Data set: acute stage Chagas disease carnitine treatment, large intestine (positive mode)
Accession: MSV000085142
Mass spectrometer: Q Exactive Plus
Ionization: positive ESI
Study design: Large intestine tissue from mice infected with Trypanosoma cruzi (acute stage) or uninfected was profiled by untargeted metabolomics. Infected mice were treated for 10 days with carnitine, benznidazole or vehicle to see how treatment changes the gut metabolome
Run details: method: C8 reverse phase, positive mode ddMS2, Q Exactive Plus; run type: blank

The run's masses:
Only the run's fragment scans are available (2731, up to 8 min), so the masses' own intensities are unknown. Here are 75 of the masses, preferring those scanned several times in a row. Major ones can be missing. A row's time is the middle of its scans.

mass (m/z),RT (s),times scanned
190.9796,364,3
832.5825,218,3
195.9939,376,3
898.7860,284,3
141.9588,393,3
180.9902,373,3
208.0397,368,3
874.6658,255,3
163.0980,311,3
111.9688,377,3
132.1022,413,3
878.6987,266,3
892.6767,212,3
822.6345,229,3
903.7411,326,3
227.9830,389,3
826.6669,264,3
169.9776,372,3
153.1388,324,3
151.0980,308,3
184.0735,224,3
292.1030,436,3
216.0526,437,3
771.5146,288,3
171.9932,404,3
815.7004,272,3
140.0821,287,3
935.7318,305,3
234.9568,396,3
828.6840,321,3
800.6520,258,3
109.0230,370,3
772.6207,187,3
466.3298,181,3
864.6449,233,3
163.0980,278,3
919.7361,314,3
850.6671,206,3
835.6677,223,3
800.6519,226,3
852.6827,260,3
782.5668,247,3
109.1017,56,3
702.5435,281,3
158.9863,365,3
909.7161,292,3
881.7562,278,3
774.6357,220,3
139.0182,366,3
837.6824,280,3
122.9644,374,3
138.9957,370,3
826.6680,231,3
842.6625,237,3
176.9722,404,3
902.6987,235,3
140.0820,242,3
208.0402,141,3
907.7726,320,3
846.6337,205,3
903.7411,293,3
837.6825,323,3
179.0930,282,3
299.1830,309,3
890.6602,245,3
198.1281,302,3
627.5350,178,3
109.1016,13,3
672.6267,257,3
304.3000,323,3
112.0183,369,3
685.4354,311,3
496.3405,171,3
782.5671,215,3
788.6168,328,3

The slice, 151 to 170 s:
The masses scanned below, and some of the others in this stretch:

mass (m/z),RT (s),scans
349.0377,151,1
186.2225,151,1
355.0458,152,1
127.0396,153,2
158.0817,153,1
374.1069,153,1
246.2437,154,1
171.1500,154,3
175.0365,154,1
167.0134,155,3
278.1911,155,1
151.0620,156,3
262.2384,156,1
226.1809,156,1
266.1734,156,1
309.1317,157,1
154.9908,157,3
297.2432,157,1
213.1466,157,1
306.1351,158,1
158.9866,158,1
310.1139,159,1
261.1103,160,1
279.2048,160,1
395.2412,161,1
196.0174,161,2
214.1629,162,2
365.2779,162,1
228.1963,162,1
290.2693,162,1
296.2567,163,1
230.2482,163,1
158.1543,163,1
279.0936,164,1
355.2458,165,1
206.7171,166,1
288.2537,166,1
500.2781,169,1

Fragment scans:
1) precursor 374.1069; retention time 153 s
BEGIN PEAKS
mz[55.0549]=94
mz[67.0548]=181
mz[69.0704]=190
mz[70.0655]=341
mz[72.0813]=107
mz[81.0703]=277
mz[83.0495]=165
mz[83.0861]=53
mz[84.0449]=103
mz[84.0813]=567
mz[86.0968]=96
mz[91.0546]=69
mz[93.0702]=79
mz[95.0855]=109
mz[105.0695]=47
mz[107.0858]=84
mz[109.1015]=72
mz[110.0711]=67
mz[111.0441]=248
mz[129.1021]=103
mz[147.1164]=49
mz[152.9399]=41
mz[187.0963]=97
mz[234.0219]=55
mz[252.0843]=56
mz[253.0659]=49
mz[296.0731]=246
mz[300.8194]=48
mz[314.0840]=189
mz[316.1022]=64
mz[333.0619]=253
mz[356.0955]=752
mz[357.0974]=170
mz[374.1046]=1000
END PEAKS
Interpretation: Likely formula C13H21NO10 ([M+Na]+, ion C13H21NNaO10+). This scan alone may not settle the call. (p = 0.70).
Peak assignments:
  m/z 374.1046 C13H21NNaO10+ precursor
  m/z 356.0955 C13H19NNaO9+
  m/z 252.0843 C10H15NNaO5+
  m/z 234.0219 C5H9NNaO8+
  m/z 187.0963 C9H15O4+
  m/z 147.1164 C11H15+
  m/z 111.0441 C6H7O2+
  m/z 109.1015 C8H13+
  m/z 107.0858 C8H11+
  m/z 105.0695 C8H9+
  m/z 95.0855 C7H11+
  m/z 93.0702 C7H9+
  m/z 91.0546 C7H7+
  m/z 86.0968 C5H12N+
  m/z 84.0813 C5H10N+
  m/z 84.0449 C4H6NO+
  m/z 83.0861 C6H11+
  m/z 83.0495 C5H7O+
  m/z 81.0703 C6H9+
  m/z 72.0813 C4H10N+
  m/z 70.0655 C4H8N+
  m/z 69.0704 C5H9+
  m/z 67.0548 C5H7+
  m/z 55.0549 C4H7+
Ranked candidates for C13H21NO10 [M+Na]+:
  12% N-Acetyl-9-O-acetylneuraminic acid, CC(=O)NC1C(O)CC(O)(C(=O)O)OC1C(O)C(O)COC(C)=O
  6% CC(=O)NC1C(OC(C)=O)CC(O)(C(=O)O)OC1C(O)C(O)CO
  3% CC(=O)N(C(C)=O)C1C(O)CC(O)(C(=O)O)OC1C(O)C(O)CO
  79% not listed

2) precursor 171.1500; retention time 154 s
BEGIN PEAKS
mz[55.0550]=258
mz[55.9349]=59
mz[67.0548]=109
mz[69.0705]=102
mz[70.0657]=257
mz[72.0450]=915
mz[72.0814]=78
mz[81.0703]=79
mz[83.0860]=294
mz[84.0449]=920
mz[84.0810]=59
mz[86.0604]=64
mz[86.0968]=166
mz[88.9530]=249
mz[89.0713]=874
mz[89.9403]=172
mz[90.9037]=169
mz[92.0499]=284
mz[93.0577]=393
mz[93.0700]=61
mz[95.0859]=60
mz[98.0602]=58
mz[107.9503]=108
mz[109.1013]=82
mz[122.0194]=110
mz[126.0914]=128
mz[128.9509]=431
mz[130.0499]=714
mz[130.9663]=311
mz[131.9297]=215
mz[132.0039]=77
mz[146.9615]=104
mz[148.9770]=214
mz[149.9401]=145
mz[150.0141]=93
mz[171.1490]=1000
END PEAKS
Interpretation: Best ion formula, uncertain: C9H19N2O+. (p = 0.57).
Peak assignments:
  m/z 171.1490 C9H19N2O+ precursor
  m/z 126.0914 C7H12NO+
  m/z 109.1013 C8H13+
  m/z 98.0602 C5H8NO+
  m/z 95.0859 C7H11+
  m/z 93.0700 C7H9+
  m/z 93.0577 C6H7N+•
  m/z 92.0499 C6H6N+
  m/z 89.0713 C3H9N2O+
  m/z 86.0968 C5H12N+
  m/z 86.0604 C4H8NO+
  m/z 84.0810 C5H10N+
  m/z 84.0449 C4H6NO+
  m/z 83.0860 C6H11+
  m/z 81.0703 C6H9+
  m/z 72.0814 C4H10N+
  m/z 72.0450 C3H6NO+
  m/z 70.0657 C4H8N+
  m/z 69.0705 C5H9+
  m/z 67.0548 C5H7+
  m/z 55.0550 C4H7+

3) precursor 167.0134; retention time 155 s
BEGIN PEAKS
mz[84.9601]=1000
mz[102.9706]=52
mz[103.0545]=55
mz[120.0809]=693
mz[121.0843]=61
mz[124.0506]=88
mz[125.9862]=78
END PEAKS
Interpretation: Likely calcium adduct ion: CaC5H7N2O2+. This scan alone may not settle the call. (p = 0.81)

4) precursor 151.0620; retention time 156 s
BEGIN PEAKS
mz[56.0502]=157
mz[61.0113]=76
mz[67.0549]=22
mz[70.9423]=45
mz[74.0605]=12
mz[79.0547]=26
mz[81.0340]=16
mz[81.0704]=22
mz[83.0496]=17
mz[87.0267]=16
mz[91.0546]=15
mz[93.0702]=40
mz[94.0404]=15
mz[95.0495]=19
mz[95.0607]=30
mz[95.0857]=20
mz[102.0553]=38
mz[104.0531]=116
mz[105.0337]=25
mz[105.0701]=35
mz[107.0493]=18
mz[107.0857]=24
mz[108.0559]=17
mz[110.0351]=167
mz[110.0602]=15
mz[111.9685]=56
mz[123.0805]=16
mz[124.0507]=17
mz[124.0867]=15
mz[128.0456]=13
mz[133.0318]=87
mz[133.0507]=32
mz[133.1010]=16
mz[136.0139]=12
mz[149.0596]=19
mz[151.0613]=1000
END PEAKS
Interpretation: Composition C6H7N4O+; not identified further.

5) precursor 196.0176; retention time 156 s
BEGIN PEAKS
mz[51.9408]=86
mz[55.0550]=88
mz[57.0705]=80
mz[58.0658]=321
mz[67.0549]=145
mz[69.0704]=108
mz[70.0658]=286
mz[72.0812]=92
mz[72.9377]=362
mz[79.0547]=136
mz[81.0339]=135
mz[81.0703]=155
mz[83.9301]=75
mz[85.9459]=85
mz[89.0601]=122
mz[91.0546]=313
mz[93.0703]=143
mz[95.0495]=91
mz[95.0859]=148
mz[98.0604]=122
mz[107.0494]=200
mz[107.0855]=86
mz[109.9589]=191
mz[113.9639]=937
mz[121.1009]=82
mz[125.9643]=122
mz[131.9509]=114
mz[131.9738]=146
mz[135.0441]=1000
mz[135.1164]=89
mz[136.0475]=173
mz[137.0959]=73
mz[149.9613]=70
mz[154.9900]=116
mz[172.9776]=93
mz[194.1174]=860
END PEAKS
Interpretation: Reads as inorganic or metal-containing ion. This scan alone may not settle the call. (p = 0.78)

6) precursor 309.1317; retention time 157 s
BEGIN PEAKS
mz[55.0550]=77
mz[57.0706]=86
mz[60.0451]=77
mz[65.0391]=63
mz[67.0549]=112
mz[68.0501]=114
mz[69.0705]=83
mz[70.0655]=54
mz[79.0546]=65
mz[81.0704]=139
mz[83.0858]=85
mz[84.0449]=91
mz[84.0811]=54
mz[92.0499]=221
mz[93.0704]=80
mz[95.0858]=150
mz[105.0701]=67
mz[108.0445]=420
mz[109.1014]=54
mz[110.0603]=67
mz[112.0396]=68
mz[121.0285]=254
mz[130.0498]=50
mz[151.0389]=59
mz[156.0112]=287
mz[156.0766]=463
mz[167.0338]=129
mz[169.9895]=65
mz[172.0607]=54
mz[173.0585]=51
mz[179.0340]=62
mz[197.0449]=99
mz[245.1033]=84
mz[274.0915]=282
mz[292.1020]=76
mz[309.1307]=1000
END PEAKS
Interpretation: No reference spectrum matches. Formula: undetermined. Low-mass fragments fit 172.0607 C7H10NO4+, 156.0766 C6H10N3O2+, 151.0389 C8H7O3+, 130.0498 C5H8NO3+, 112.0396 C5H6NO2+, 110.0603 C6H8NO+, 109.1014 C8H13+, 108.0445 C6H6NO+, 105.0701 C8H9+, 95.0858 C7H11+, 93.0704 C7H9+, 92.0499 C6H6N+, 84.0811 C5H10N+, 84.0449 C4H6NO+, 83.0858 C6H11+, 81.0704 C6H9+, 79.0546 C6H7+, 70.0655 C4H8N+, 69.0705 C5H9+, 68.0501 C4H6N+, 67.0549 C5H7+, 65.0391 C5H5+, 60.0451 C2H6NO+.

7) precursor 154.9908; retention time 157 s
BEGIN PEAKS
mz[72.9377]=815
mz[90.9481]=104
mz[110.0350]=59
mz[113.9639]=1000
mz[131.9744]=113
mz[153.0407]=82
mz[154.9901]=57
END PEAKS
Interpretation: Reads as inorganic or metal-containing ion. (p = 0.80)

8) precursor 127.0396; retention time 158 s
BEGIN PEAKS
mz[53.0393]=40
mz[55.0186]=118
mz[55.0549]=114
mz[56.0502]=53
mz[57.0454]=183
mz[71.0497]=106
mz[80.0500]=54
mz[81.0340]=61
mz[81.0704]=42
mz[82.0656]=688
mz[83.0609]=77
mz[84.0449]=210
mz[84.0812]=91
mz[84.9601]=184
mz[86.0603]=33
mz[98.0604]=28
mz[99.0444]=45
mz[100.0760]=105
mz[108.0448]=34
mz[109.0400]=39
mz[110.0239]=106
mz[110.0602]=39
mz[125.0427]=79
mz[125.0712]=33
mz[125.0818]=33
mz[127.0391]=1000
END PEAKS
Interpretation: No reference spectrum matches. Formula: undetermined. Low-mass fragments fit 99.0444 C5H7O2+, 81.0340 C5H5O+, 71.0497 C4H7O+.

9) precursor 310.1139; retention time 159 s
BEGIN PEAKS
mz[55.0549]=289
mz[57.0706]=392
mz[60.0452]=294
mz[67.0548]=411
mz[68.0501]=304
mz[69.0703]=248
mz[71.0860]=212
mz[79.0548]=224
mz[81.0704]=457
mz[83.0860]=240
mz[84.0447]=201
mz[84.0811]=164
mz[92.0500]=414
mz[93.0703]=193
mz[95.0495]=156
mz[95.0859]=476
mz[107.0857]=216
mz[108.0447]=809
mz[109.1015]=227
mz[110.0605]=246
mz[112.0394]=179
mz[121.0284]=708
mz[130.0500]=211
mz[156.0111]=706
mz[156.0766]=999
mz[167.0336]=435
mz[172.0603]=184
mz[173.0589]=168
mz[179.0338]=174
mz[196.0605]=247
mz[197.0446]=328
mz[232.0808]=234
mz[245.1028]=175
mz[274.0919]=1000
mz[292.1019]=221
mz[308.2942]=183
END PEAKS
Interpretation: Tentatively N-acetylneuraminate, CC(=O)NC1C(O)CC(O)(C(=O)O)OC1C(O)C(O)CO or a related isomer (C11H19NO9, [M+H]+). (p = 0.60).
Peak assignments:
  m/z 274.0919 C11H16NO7+
  m/z 197.0446 C9H9O5+
  m/z 196.0605 C9H10NO4+
  m/z 179.0338 C9H7O4+
  m/z 172.0603 C7H10NO4+
  m/z 167.0336 C8H7O4+
  m/z 130.0500 C5H8NO3+
  m/z 121.0284 C7H5O2+
  m/z 112.0394 C5H6NO2+
  m/z 110.0605 C6H8NO+
  m/z 109.1015 C8H13+
  m/z 108.0447 C6H6NO+
  m/z 107.0857 C8H11+
  m/z 95.0859 C7H11+
  m/z 95.0495 C6H7O+
  m/z 93.0703 C7H9+
  m/z 92.0500 C6H6N+
  m/z 84.0811 C5H10N+
  m/z 84.0447 C4H6NO+
  m/z 83.0860 C6H11+
  m/z 81.0704 C6H9+
  m/z 79.0548 C6H7+
  m/z 71.0860 C5H11+
  m/z 69.0703 C5H9+
  m/z 68.0501 C4H6N+
  m/z 67.0548 C5H7+
  m/z 60.0452 C2H6NO+
  m/z 57.0706 C4H9+
  m/z 55.0549 C4H7+
Ranked candidates for C11H19NO9 [M+H]+:
  21% N-acetylneuraminate, CC(=O)NC1C(O)CC(O)(C(=O)O)OC1C(O)C(O)CO
  14% Aceneuramic acid, CC(=O)NC(C(O)CC(=O)C(=O)O)C(O)C(O)C(O)CO
  6% CC(=O)NC1C(O)CC(O)(OC=O)OC1C(O)C(O)CO
  6% CC(=O)NC(C(O)C(O)CO)C1OC(O)(C(=O)O)CC1O
  5% CC(=O)NC1C(C(=O)O)OC(C(O)C(O)CO)C(O)C1O
  48% not listed

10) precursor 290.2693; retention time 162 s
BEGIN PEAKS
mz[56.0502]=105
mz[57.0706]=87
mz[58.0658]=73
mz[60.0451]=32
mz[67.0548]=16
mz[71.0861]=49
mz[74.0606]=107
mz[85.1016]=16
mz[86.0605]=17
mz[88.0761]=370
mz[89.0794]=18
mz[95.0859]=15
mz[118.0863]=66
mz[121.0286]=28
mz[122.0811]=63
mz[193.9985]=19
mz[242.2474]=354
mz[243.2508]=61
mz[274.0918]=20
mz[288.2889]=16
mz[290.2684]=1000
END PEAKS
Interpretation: Likely formula C16H35NO3 ([M+H]+, ion C16H36NO3+). (p = 0.88). Class: Organonitrogen compounds.
Peak assignments:
  m/z 290.2684 C16H36NO3+ precursor
  m/z 242.2474 C15H32NO+
  m/z 122.0811 C4H12NO3+
  m/z 118.0863 C5H12NO2+
  m/z 95.0859 C7H11+
  m/z 88.0761 C4H10NO+
  m/z 86.0605 C4H8NO+
  m/z 85.1016 C6H13+
  m/z 74.0606 C3H8NO+
  m/z 71.0861 C5H11+
  m/z 67.0548 C5H7+
  m/z 60.0451 C2H6NO+
  m/z 58.0658 C3H8N+
  m/z 57.0706 C4H9+
  m/z 56.0502 C3H6N+
Ranked candidates for C16H35NO3 [M+H]+:
  49% N,N-bis(2-hydroxyethyl)dodecan-1-amine oxide, CCCCCCCCCCCC[N+]([O-])(CCO)CCO
  51% not listed

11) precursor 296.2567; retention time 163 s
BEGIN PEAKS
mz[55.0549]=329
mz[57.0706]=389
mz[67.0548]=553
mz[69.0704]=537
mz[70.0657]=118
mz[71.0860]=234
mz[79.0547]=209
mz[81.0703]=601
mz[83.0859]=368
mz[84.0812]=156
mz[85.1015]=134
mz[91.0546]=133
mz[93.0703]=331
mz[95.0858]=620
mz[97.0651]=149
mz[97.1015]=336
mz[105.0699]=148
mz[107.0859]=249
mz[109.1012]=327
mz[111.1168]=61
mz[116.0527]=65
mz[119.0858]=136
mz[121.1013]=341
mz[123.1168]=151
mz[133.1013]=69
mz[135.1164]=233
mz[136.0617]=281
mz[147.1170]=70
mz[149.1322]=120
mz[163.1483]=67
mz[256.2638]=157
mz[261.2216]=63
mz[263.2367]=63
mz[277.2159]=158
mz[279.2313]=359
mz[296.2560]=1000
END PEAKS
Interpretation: Best ion formula, uncertain: C16H35NNaO2+. Another ion of the same compound would help confirm this. (p = 0.78).
Peak assignments:
  m/z 296.2560 C16H35NNaO2+ precursor
  m/z 256.2638 C16H34NO+
  m/z 149.1322 C11H17+
  m/z 135.1164 C10H15+
  m/z 123.1168 C9H15+
  m/z 111.1168 C8H15+
  m/z 109.1012 C8H13+
  m/z 107.0859 C8H11+
  m/z 97.1015 C7H13+
  m/z 97.0651 C6H9O+
  m/z 95.0858 C7H11+
  m/z 93.0703 C7H9+
  m/z 85.1015 C6H13+
  m/z 84.0812 C5H10N+
  m/z 83.0859 C6H11+
  m/z 81.0703 C6H9+
  m/z 79.0547 C6H7+
  m/z 71.0860 C5H11+
  m/z 70.0657 C4H8N+
  m/z 69.0704 C5H9+
  m/z 67.0548 C5H7+
  m/z 57.0706 C4H9+
  m/z 55.0549 C4H7+

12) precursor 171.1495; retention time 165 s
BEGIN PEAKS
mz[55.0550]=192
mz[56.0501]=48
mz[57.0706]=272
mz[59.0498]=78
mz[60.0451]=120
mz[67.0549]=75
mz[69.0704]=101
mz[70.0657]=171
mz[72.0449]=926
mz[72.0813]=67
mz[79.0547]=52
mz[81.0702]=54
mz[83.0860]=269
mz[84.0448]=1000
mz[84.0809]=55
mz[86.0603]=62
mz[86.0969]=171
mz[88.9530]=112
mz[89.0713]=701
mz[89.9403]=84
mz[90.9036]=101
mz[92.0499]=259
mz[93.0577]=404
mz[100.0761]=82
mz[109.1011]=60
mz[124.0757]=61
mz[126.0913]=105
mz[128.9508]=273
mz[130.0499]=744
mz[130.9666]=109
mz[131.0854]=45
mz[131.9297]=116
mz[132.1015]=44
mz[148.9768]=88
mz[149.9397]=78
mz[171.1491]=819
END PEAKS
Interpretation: Best ion formula, uncertain: C9H19N2O+. (p = 0.57).
Peak assignments:
  m/z 171.1491 C9H19N2O+ precursor
  m/z 126.0913 C7H12NO+
  m/z 109.1011 C8H13+
  m/z 100.0761 C5H10NO+
  m/z 93.0577 C6H7N+•
  m/z 92.0499 C6H6N+
  m/z 89.0713 C3H9N2O+
  m/z 86.0969 C5H12N+
  m/z 86.0603 C4H8NO+
  m/z 84.0809 C5H10N+
  m/z 84.0448 C4H6NO+
  m/z 83.0860 C6H11+
  m/z 81.0702 C6H9+
  m/z 79.0547 C6H7+
  m/z 72.0813 C4H10N+
  m/z 72.0449 C3H6NO+
  m/z 70.0657 C4H8N+
  m/z 69.0704 C5H9+
  m/z 67.0549 C5H7+
  m/z 60.0451 C2H6NO+
  m/z 59.0498 C3H7O+
  m/z 57.0706 C4H9+
  m/z 56.0501 C3H6N+
  m/z 55.0550 C4H7+

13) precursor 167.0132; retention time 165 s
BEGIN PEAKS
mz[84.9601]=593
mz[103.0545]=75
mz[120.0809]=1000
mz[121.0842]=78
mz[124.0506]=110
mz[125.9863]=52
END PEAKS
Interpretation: Reads as inorganic or metal-containing ion. This scan alone may not settle the call. (p = 0.78)

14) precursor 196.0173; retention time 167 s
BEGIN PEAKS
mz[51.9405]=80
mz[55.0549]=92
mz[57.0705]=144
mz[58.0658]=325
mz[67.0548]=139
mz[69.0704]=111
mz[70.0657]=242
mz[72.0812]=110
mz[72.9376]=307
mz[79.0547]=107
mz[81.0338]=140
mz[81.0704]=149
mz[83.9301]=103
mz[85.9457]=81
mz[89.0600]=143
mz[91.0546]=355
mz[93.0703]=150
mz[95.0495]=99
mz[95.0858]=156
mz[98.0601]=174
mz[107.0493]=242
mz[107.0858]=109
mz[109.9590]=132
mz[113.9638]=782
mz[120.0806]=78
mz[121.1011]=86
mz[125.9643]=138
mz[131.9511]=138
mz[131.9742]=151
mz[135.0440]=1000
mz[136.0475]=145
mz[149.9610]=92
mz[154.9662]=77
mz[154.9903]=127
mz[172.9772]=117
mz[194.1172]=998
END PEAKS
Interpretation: Reads as inorganic or metal-containing ion. This scan alone may not settle the call. (p = 0.78)

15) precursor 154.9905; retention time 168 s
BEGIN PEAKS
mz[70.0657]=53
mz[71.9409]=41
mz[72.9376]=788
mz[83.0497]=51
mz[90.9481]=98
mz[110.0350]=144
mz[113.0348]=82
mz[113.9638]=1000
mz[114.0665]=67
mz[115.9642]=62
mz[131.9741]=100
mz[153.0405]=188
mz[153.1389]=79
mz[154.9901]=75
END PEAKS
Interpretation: Likely iron adduct ion: FeC4H7N2O+. (p = 0.94)

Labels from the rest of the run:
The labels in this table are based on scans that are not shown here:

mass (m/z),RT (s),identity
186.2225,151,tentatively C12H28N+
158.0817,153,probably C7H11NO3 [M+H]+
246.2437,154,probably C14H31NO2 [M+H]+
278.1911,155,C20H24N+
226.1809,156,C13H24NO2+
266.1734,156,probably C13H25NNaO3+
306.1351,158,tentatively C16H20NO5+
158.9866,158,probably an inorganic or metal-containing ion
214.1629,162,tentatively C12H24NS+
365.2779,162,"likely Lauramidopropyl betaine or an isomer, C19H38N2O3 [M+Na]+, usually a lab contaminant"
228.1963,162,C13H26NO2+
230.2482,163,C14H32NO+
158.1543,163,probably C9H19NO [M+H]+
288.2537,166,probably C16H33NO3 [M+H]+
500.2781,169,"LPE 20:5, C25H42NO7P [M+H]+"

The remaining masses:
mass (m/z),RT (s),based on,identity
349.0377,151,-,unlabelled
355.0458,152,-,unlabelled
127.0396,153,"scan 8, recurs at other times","unlabelled (perhaps background, or a peak's tail)"
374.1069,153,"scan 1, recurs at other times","probably C13H21NO10 [M+Na]+ (perhaps background, or a peak's tail)"
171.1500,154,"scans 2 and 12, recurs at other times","tentatively C9H19N2O+ (perhaps background, or a peak's tail)"
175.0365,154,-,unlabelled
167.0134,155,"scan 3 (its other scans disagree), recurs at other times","probably a calcium adduct ion (perhaps background, or a peak's tail)"
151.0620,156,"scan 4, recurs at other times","probably C6H7N4O+ (perhaps background, or a peak's tail)"
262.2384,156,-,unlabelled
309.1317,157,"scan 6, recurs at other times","unlabelled (perhaps background, or a peak's tail)"
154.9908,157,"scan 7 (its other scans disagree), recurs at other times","probably an inorganic or metal-containing ion (perhaps background, or a peak's tail)"
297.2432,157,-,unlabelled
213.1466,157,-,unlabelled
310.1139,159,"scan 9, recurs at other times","tentatively N-acetylneuraminate or an isomer, C11H19NO9 [M+H]+ (perhaps background, or a peak's tail)"
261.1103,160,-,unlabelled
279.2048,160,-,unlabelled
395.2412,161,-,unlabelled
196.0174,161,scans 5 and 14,probably an inorganic or metal-containing ion
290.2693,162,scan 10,probably C16H35NO3 [M+H]+
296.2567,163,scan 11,tentatively C16H35NNaO2+
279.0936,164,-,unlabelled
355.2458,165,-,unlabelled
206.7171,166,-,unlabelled